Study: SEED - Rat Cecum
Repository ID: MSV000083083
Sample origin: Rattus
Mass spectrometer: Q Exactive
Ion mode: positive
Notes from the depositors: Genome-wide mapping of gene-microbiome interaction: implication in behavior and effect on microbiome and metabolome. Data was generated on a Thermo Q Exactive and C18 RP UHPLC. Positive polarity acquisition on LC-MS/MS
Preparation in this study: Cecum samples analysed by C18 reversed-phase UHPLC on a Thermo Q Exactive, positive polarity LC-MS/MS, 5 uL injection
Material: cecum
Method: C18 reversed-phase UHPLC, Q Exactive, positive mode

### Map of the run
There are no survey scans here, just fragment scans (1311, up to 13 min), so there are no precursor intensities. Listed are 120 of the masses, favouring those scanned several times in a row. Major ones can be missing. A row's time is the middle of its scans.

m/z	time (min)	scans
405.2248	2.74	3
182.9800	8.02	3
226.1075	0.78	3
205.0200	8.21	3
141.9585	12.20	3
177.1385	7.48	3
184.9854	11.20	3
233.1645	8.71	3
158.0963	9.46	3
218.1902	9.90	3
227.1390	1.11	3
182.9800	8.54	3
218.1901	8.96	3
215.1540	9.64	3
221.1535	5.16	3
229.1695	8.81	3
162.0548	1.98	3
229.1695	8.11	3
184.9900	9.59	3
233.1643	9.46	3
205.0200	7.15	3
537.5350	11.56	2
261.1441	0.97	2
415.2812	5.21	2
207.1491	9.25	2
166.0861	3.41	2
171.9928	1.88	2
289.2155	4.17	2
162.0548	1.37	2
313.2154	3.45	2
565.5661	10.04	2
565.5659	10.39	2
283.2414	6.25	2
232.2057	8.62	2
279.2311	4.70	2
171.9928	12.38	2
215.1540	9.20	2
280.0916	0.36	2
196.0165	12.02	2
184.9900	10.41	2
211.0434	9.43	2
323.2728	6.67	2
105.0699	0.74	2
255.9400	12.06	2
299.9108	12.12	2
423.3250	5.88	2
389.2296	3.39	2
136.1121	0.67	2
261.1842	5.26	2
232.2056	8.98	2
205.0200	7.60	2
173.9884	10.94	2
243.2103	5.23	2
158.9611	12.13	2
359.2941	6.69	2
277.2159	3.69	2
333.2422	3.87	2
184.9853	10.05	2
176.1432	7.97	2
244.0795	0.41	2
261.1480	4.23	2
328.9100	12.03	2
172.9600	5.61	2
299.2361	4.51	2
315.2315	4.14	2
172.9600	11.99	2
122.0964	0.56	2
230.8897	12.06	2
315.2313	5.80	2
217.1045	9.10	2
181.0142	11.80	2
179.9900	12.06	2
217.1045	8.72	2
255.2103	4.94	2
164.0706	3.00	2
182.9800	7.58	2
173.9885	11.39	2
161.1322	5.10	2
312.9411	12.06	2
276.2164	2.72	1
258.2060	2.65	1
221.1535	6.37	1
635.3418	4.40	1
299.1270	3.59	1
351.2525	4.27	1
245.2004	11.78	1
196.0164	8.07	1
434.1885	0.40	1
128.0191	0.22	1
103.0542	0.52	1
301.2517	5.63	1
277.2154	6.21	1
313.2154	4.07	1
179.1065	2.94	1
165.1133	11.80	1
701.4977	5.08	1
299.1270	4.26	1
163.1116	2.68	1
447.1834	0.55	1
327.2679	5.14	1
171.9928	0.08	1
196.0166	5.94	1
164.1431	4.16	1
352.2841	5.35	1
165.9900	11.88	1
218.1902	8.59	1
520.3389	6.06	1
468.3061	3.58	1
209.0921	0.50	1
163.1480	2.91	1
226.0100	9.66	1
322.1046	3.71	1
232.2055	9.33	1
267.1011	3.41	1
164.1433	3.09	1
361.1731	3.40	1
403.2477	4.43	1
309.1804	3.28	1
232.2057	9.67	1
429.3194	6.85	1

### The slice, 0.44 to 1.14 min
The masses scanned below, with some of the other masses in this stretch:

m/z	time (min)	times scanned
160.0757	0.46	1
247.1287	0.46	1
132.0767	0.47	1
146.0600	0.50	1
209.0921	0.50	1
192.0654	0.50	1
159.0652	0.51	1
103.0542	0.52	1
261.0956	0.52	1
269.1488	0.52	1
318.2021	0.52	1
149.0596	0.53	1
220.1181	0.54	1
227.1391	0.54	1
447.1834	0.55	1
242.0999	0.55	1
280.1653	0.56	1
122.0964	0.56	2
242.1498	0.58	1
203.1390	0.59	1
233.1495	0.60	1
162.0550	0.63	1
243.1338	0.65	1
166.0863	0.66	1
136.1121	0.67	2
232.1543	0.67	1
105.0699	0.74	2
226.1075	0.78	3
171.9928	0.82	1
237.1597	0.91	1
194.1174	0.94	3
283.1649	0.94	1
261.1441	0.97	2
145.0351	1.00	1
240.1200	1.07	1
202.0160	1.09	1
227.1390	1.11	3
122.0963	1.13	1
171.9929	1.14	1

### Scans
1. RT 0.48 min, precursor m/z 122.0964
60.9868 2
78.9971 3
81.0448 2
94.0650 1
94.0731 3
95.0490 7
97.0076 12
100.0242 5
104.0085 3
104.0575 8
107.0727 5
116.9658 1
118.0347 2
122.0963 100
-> Tentative composition C8H12N+.

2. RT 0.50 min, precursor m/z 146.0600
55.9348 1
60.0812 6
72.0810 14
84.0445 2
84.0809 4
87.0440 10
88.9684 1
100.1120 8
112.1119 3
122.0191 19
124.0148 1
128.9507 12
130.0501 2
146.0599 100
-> Tentative composition C9H8NO+. Possibly formed in the source.

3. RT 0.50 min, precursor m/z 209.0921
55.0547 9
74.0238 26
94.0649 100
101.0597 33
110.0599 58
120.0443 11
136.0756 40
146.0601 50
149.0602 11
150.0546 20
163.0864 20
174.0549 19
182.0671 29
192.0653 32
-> Formula C10H12N2O3, ion [M+H]+. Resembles Kynurenine (C(N)(CC(=O)c1ccccc1N)C(=O)O) but not peak for peak; possibly an isomer.
Assigned peaks:
  74.0238: C2H4NO2+
  94.0649: C6H8N+
  120.0443: C7H6NO+ (loss of C3H7NO2)
  136.0756: C8H10NO+ (loss of C2H3NO2)
  146.0601: C9H8NO+ (loss of CH5NO2)
  150.0546: C8H8NO2+ (loss of C2H5NO)
  163.0864: C9H11N2O+ (loss of CH2O2)
  174.0549: C10H8NO2+ (loss of H2O + NH3)
  192.0653: C10H10NO3+ (loss of NH3)

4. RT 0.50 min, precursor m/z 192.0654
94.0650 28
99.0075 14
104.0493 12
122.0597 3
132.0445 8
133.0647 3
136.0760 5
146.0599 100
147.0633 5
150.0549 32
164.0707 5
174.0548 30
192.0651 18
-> Appears at about the same time as scan 3, and together they fit one molecule, C10H12N2O3, as [M+H]+ there and [M+H-NH3]+ here. So this ion is probably C10H10NO3+.
Assigned peaks:
  94.0650: C6H8N+ (loss of C4H2O3)
  99.0075: C4H3O3+ (loss of C6H7N)
  104.0493: C7H6N+ (loss of C3H4O3)
  132.0445: C8H6NO+ (loss of C2H4O2)
  136.0760: C8H10NO+ (loss of C2O2)
  146.0599: C9H8NO+ (loss of CH2O2)
  150.0549: C8H8NO2+ (loss of C2H2O)
  164.0707: C9H10NO2+ (loss of CO)
  174.0548: C10H8NO2+ (loss of H2O)
  192.0651: precursor

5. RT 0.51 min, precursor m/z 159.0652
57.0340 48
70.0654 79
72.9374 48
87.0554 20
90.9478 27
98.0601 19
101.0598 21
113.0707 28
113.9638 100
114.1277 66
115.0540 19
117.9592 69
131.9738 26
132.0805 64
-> Reads as inorganic or metal-containing ion. This scan alone may not settle the call. Confidence 0.78.

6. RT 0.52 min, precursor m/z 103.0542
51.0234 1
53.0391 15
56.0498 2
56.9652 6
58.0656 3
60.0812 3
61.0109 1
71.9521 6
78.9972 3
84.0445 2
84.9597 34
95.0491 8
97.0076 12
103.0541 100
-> Ion formula C8H7+; adduct and structure open. This scan alone may not settle the call.

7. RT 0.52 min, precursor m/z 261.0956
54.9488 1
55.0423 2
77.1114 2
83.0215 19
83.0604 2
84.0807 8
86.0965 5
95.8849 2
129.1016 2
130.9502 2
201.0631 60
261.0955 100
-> Candidate ion formulas, none certain: C10H14N4NaO3+, score 0.11. Low-mass fragments fit 86.0965 C5H12N+, 84.0807 C5H10N+.

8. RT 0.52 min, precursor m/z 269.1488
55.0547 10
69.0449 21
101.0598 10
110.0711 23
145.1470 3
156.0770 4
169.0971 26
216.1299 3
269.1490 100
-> Tentative composition C13H21N2O4+. Another ion of the same compound would help confirm this. Confidence 0.82.
Assigned peaks:
  55.0547: C4H7+
  69.0449: C3H5N2+
  101.0598: C5H9O2+
  169.0971: C8H13N2O2+
  269.1490: precursor

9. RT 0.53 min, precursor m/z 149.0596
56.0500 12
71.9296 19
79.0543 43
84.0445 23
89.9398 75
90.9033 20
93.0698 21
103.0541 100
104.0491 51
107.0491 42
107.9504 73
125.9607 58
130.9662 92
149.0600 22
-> C9H9O2+; most likely C9H8O2 as [M+H]+. No structure assigned. Much of the strong signal is not assigned to this ion.

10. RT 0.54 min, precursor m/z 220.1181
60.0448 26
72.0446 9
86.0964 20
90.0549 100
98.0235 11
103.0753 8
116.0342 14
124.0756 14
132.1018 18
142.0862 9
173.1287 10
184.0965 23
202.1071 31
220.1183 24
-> [M+H]+, C9H17NO5, CC(C)(CO)C(O)C(=O)NCCC(=O)O, pantothenic acid [level 2].
Assigned peaks:
  72.0446: C3H6NO+
  86.0964: C5H12N+
  90.0549: C3H8NO2+
  98.0235: C4H4NO2+
  103.0753: C5H11O2+ (piece *C(O)C(C)(C)CO)
  116.0342: C4H6NO3+ (piece *C(=O)NCCC(=O)O)
  124.0756: C7H10NO+
  142.0862: C7H12NO2+ (loss of C2H6O3)
  184.0965: C9H14NO3+ (loss of 2 H2O)
  202.1071: C9H16NO4+ (loss of H2O)
  220.1183: precursor

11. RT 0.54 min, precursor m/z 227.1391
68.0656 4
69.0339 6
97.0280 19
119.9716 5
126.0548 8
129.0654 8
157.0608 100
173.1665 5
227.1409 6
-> Tentatively pentobarbital, CCCC(C)C1(CC)C(=O)NC(=O)NC1=O (C11H18N2O3, [M+H]+). Confidence 0.60.
Chance of each structure for C11H18N2O3 [M+H]+:
  pentobarbital, CCCC(C)C1(CC)C(=O)NC(=O)NC1=O, p=0.60
  Amobarbital, CCC1(CCC(C)C)C(=O)N=C(O)NC1=O, p=0.14
  5-ethyl-5-pentan-3-yl-1,3-diazinane-2,4,6-trione, CCC(CC)C1(CC)C(=O)NC(=O)NC1=O, p=0.08
  other, p=0.18
Assigned peaks:
  69.0339: C4H5O+
  97.0280: C5H5O2+
  126.0548: C6H8NO2+
  129.0654: C5H9N2O2+ (loss of C6H10O)
  157.0608: C6H9N2O3+ (loss of C5H10)
  227.1409: precursor

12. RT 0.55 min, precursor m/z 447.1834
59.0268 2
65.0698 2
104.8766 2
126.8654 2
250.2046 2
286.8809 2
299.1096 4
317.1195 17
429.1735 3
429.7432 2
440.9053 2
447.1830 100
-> Tentative composition C18H32NaO11+. This scan alone may not settle the call. Confidence 0.85.
Chance of each structure for C18H32O11 [M+Na]+:
  OCC1CC(O)CC(OC2COC(COC3OC(CO)C(O)CC3O)C(O)C2)O1, p=0.09
  OCC1CC(O)CC(OC2C(O)CC(OC3C(O)CCOC3CO)OC2CO)O1, p=0.04
  other, p=0.87
Assigned peaks:
  299.1096: C12H20NaO7+
  317.1195: C12H22NaO8+
  429.1735: C18H30NaO10+ (loss of H2O)
  447.1830: precursor

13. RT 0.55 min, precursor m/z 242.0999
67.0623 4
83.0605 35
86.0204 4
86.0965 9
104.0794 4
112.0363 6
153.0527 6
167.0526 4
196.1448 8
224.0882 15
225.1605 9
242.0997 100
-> Comes out with scan 10, and together they fit one molecule, C9H17NO5, as [M+H]+ there and [M+Na]+ here. The ion is then C9H17NNaO5+.

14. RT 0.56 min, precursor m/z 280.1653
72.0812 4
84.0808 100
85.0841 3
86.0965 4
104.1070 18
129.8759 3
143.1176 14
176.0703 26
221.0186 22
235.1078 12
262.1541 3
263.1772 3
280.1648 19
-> Tentative composition C14H22N3O3+. Confidence 0.66.
Assigned peaks:
  84.0808: C5H10N+
  104.1070: C5H14NO+
  143.1176: C7H15N2O+
  176.0703: C10H10NO2+
  235.1078: C12H15N2O3+ (loss of C2H7N)
  280.1648: precursor

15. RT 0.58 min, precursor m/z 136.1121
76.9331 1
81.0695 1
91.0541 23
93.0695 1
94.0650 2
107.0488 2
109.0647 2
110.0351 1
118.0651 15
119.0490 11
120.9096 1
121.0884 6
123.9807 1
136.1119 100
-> Ion formula C9H14N+; adduct and structure open. Confidence 1.00.
Assigned peaks:
  91.0541: C7H7+ (loss of C2H7N)
  94.0650: C6H8N+ (loss of C3H6)
  121.0884: C8H11N+•
  136.1119: precursor

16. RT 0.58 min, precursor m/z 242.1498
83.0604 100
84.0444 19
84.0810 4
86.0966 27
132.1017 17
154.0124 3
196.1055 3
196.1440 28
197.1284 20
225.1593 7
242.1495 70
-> Ion formula C11H20N3O3+; adduct and structure open. Confidence 0.99.
Chance of each structure:
  Gln-Leu, CC(C)CC(NC(=O)C(N)CCC(N)=O)C(=O)O as [M+H-H2O]+, p=0.08
  CC(C)CC1NC(=O)C(CCC(N)=O)NC1=O as [M+H]+, p=0.06
  Gln-Ile, CCC(C)C(NC(=O)C(N)CCC(N)=O)C(=O)O as [M+H-H2O]+, p=0.03
  other, p=0.83
Assigned peaks:
  83.0604: C4H7N2+
  84.0444: C4H6NO+
  84.0810: C5H10N+
  86.0966: C5H12N+
  132.1017: C6H14NO2+
  196.1440: C10H18N3O+ (loss of CH2O2)
  197.1284: C10H17N2O2+ (loss of CH3NO)
  242.1495: precursor

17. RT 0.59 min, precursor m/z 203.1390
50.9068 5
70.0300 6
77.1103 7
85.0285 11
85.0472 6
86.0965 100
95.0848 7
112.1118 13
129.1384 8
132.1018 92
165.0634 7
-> Tentatively Ala-Leu, CC(C)CC(NC(=O)C(C)N)C(=O)O or a related isomer (C9H18N2O3, [M+H]+). Confidence 0.60. Class: Carboxylic acids and derivatives.
Assigned peaks:
  85.0285: C4H5O2+
  86.0965: C5H12N+
  95.0848: C7H11+
  112.1118: C7H14N+ (loss of C2H5NO3)
  129.1384: C7H17N2+ (loss of C2H2O3)
  132.1018: C6H14NO2+ (loss of C3H5NO)

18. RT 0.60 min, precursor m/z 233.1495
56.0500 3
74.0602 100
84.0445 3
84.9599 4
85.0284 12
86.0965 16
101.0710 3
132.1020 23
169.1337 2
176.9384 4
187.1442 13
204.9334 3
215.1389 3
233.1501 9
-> C10H21N2O4+; most likely C10H20N2O4 as [M+H]+. No structure assigned. Confidence 0.98.
Assigned peaks:
  74.0602: C3H8NO+
  85.0284: C4H5O2+
  86.0965: C5H12N+
  132.1020: C6H14NO2+
  187.1442: C9H19N2O2+ (loss of CH2O2)
  233.1501: precursor

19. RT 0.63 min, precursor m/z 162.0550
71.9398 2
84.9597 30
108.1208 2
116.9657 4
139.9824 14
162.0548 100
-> Tentative composition C9H8NO2+. This scan alone may not settle the call.

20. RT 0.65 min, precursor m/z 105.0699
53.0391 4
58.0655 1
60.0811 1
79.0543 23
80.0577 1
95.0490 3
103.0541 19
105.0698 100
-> Ion formula C8H9+; adduct and structure open. Confidence 1.00.
Assigned peaks:
  53.0391: C4H5+ (loss of C4H4)
  79.0543: C6H7+ (loss of C2H2)
  105.0698: precursor

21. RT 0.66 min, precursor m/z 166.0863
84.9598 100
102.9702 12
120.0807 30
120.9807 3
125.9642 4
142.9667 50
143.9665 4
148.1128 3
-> Ion formula C9H12NO2+; adduct and structure open. Much of the strong signal is not assigned to this ion.

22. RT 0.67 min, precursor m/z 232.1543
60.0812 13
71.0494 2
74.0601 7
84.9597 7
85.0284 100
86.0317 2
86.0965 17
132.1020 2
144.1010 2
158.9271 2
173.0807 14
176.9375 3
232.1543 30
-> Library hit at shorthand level: CAR 4:0 | C11H22NO4 | [M]+.
Assigned peaks:
  60.0812: C3H10N+
  71.0494: C4H7O+
  85.0284: C4H5O2+
  144.1010: C7H14NO2+ (loss of C4H8O2)
  173.0807: C8H13O4+ (loss of C3H9N)
  232.1543: precursor

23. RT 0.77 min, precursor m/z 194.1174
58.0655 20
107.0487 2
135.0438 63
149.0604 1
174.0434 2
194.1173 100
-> Tentatively (4-carboxyphenyl)methyl-trimethylazanium, C[N+](C)(C)Cc1ccc(C(=O)O)cc1 (C11H16NO2, [M]+). Confidence 0.58.
Chance of each structure for C11H16NO2 [M]+:
  (4-carboxyphenyl)methyl-trimethylazanium, C[N+](C)(C)Cc1ccc(C(=O)O)cc1, p=0.58
  (3-carboxyphenyl)methyl-trimethylazanium, C[N+](C)(C)Cc1cccc(C(=O)O)c1, p=0.06
  other, p=0.36
Assigned peaks:
  58.0655: C3H8N+
  135.0438: C8H7O2+ (loss of C3H9N)
  194.1173: precursor

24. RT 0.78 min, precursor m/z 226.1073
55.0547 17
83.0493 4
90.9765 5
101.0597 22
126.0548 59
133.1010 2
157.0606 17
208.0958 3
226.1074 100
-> Tentative composition C11H16NO4+. Confidence 0.63.
Chance of each structure for C11H15NO4 [M+H]+:
  5-(3-hydroxy-2-methyl-4-oxo-1-pyridinyl)pentanoic acid, Cc1c(O)c(=O)ccn1CCCCC(=O)O, p=0.35
  other, p=0.65
Assigned peaks:
  55.0547: C4H7+
  83.0493: C5H7O+
  101.0597: C5H9O2+
  126.0548: C6H8NO2+
  208.0958: C11H14NO3+ (loss of H2O)
  226.1074: precursor

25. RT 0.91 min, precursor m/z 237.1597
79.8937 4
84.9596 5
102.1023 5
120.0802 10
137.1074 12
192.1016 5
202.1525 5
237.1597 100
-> Tentative composition C13H21N2O2+. Confidence 0.83.
Assigned peaks:
  120.0802: C8H10N+
  137.1074: C8H13N2+
  192.1016: C11H14NO2+ (loss of C2H7N)
  237.1597: precursor

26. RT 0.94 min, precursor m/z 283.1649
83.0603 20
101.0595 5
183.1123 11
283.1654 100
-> Tentative composition C14H23N2O4+. This scan alone may not settle the call. Confidence 0.75.
Assigned peaks:
  83.0603: C4H7N2+
  101.0595: C5H9O2+
  183.1123: C9H15N2O2+
  283.1654: precursor

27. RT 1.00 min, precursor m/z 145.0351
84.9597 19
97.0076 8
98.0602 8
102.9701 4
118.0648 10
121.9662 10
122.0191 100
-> No annotation.

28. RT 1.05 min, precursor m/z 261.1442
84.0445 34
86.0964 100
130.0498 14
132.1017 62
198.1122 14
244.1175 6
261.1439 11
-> Putatively gamma-Glutamylleucine (C11H20N2O5, [M+H]+): CC(C)CC(NC(=O)CCC(N)C(=O)O)C(=O)O A positional isomer or stereoisomer could give the same spectrum.
Assigned peaks:
  84.0445: C4H6NO+
  86.0964: C5H12N+
  130.0498: C5H8NO3+
  132.1017: C6H14NO2+
  198.1122: C10H16NO3+ (loss of CH5NO2)
  244.1175: C11H18NO5+ (loss of NH3)
  261.1439: precursor

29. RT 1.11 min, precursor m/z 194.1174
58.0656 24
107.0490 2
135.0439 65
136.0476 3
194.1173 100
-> Tentatively (4-carboxyphenyl)methyl-trimethylazanium, C[N+](C)(C)Cc1ccc(C(=O)O)cc1 (C11H16NO2, [M]+). Confidence 0.58.
Chance of each structure for C11H16NO2 [M]+:
  (4-carboxyphenyl)methyl-trimethylazanium, C[N+](C)(C)Cc1ccc(C(=O)O)cc1, p=0.58
  (3-carboxyphenyl)methyl-trimethylazanium, C[N+](C)(C)Cc1cccc(C(=O)O)c1, p=0.06
  other, p=0.36
Assigned peaks:
  58.0656: C3H8N+
  135.0439: C8H7O2+ (loss of C3H9N)
  194.1173: precursor

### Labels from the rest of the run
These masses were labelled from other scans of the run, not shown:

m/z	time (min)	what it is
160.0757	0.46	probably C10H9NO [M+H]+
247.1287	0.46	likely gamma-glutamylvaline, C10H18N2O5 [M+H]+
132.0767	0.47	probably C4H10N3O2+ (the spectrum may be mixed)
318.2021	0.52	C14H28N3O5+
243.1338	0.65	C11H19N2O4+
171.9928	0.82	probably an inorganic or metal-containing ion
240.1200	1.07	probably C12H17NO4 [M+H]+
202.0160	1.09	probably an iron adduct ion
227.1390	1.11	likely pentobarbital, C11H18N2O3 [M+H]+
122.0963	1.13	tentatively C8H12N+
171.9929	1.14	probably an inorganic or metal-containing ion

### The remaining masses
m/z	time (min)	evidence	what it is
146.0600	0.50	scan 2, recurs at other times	tentatively C9H8NO+ (perhaps background, or a peak's tail)
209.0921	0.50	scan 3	tentatively Kynurenine or an isomer, C10H12N2O3 [M+H]+
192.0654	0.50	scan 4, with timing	probably [M+H-NH3]+ of the molecule that gives 209.0921 (tentatively Kynurenine or an isomer)
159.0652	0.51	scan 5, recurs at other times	probably an inorganic or metal-containing ion (perhaps background, or a peak's tail)
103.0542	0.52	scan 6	probably C8H7+
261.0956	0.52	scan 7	unknown
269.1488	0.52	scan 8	tentatively C13H21N2O4+
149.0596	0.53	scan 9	probably C9H8O2 [M+H]+ (the spectrum may be mixed)
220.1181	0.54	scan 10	putatively pantothenic acid, C9H17NO5 [M+H]+
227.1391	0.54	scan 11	tentatively pentobarbital, C11H18N2O3 [M+H]+
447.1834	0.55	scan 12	tentatively C18H32NaO11+
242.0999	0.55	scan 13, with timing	probably [M+Na]+ of the molecule that gives 220.1181 (putatively pantothenic acid)
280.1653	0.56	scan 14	tentatively C14H22N3O3+
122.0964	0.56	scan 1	tentatively C8H12N+
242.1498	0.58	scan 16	C11H20N3O3+
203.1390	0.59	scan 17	tentatively Ala-Leu or an isomer, C9H18N2O3 [M+H]+
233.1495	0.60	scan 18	probably C10H20N2O4 [M+H]+
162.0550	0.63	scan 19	tentatively C9H8NO2+
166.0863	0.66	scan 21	probably C9H12NO2+ (the spectrum may be mixed)
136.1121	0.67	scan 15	C9H14N+
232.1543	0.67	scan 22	putatively CAR 4:0, C11H22NO4 [M]+
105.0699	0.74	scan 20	C8H9+
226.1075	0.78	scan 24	tentatively C11H16NO4+
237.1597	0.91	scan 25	tentatively C13H21N2O2+
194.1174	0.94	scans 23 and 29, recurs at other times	tentatively (4-carboxyphenyl)methyl-trimethylazanium, C11H16NO2 [M]+, usually a lab contaminant (perhaps background, or a peak's tail)
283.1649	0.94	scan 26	tentatively C14H23N2O4+
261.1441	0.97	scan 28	putatively gamma-Glutamylleucine or an isomer, C11H20N2O5 [M+H]+
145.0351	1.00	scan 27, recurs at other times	unknown (perhaps background, or a peak's tail)

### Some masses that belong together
- At 0.50 min, 2 masses probably come from one molecule, tentatively Kynurenine or an isomer (C10H12N2O3): 209.0921 [M+H]+ and 192.0654 [M+H-NH3]+.
- At 0.54 min, 2 masses probably come from one molecule, putatively pantothenic acid (C9H17NO5): 220.1181 [M+H]+ and 242.0999 [M+Na]+.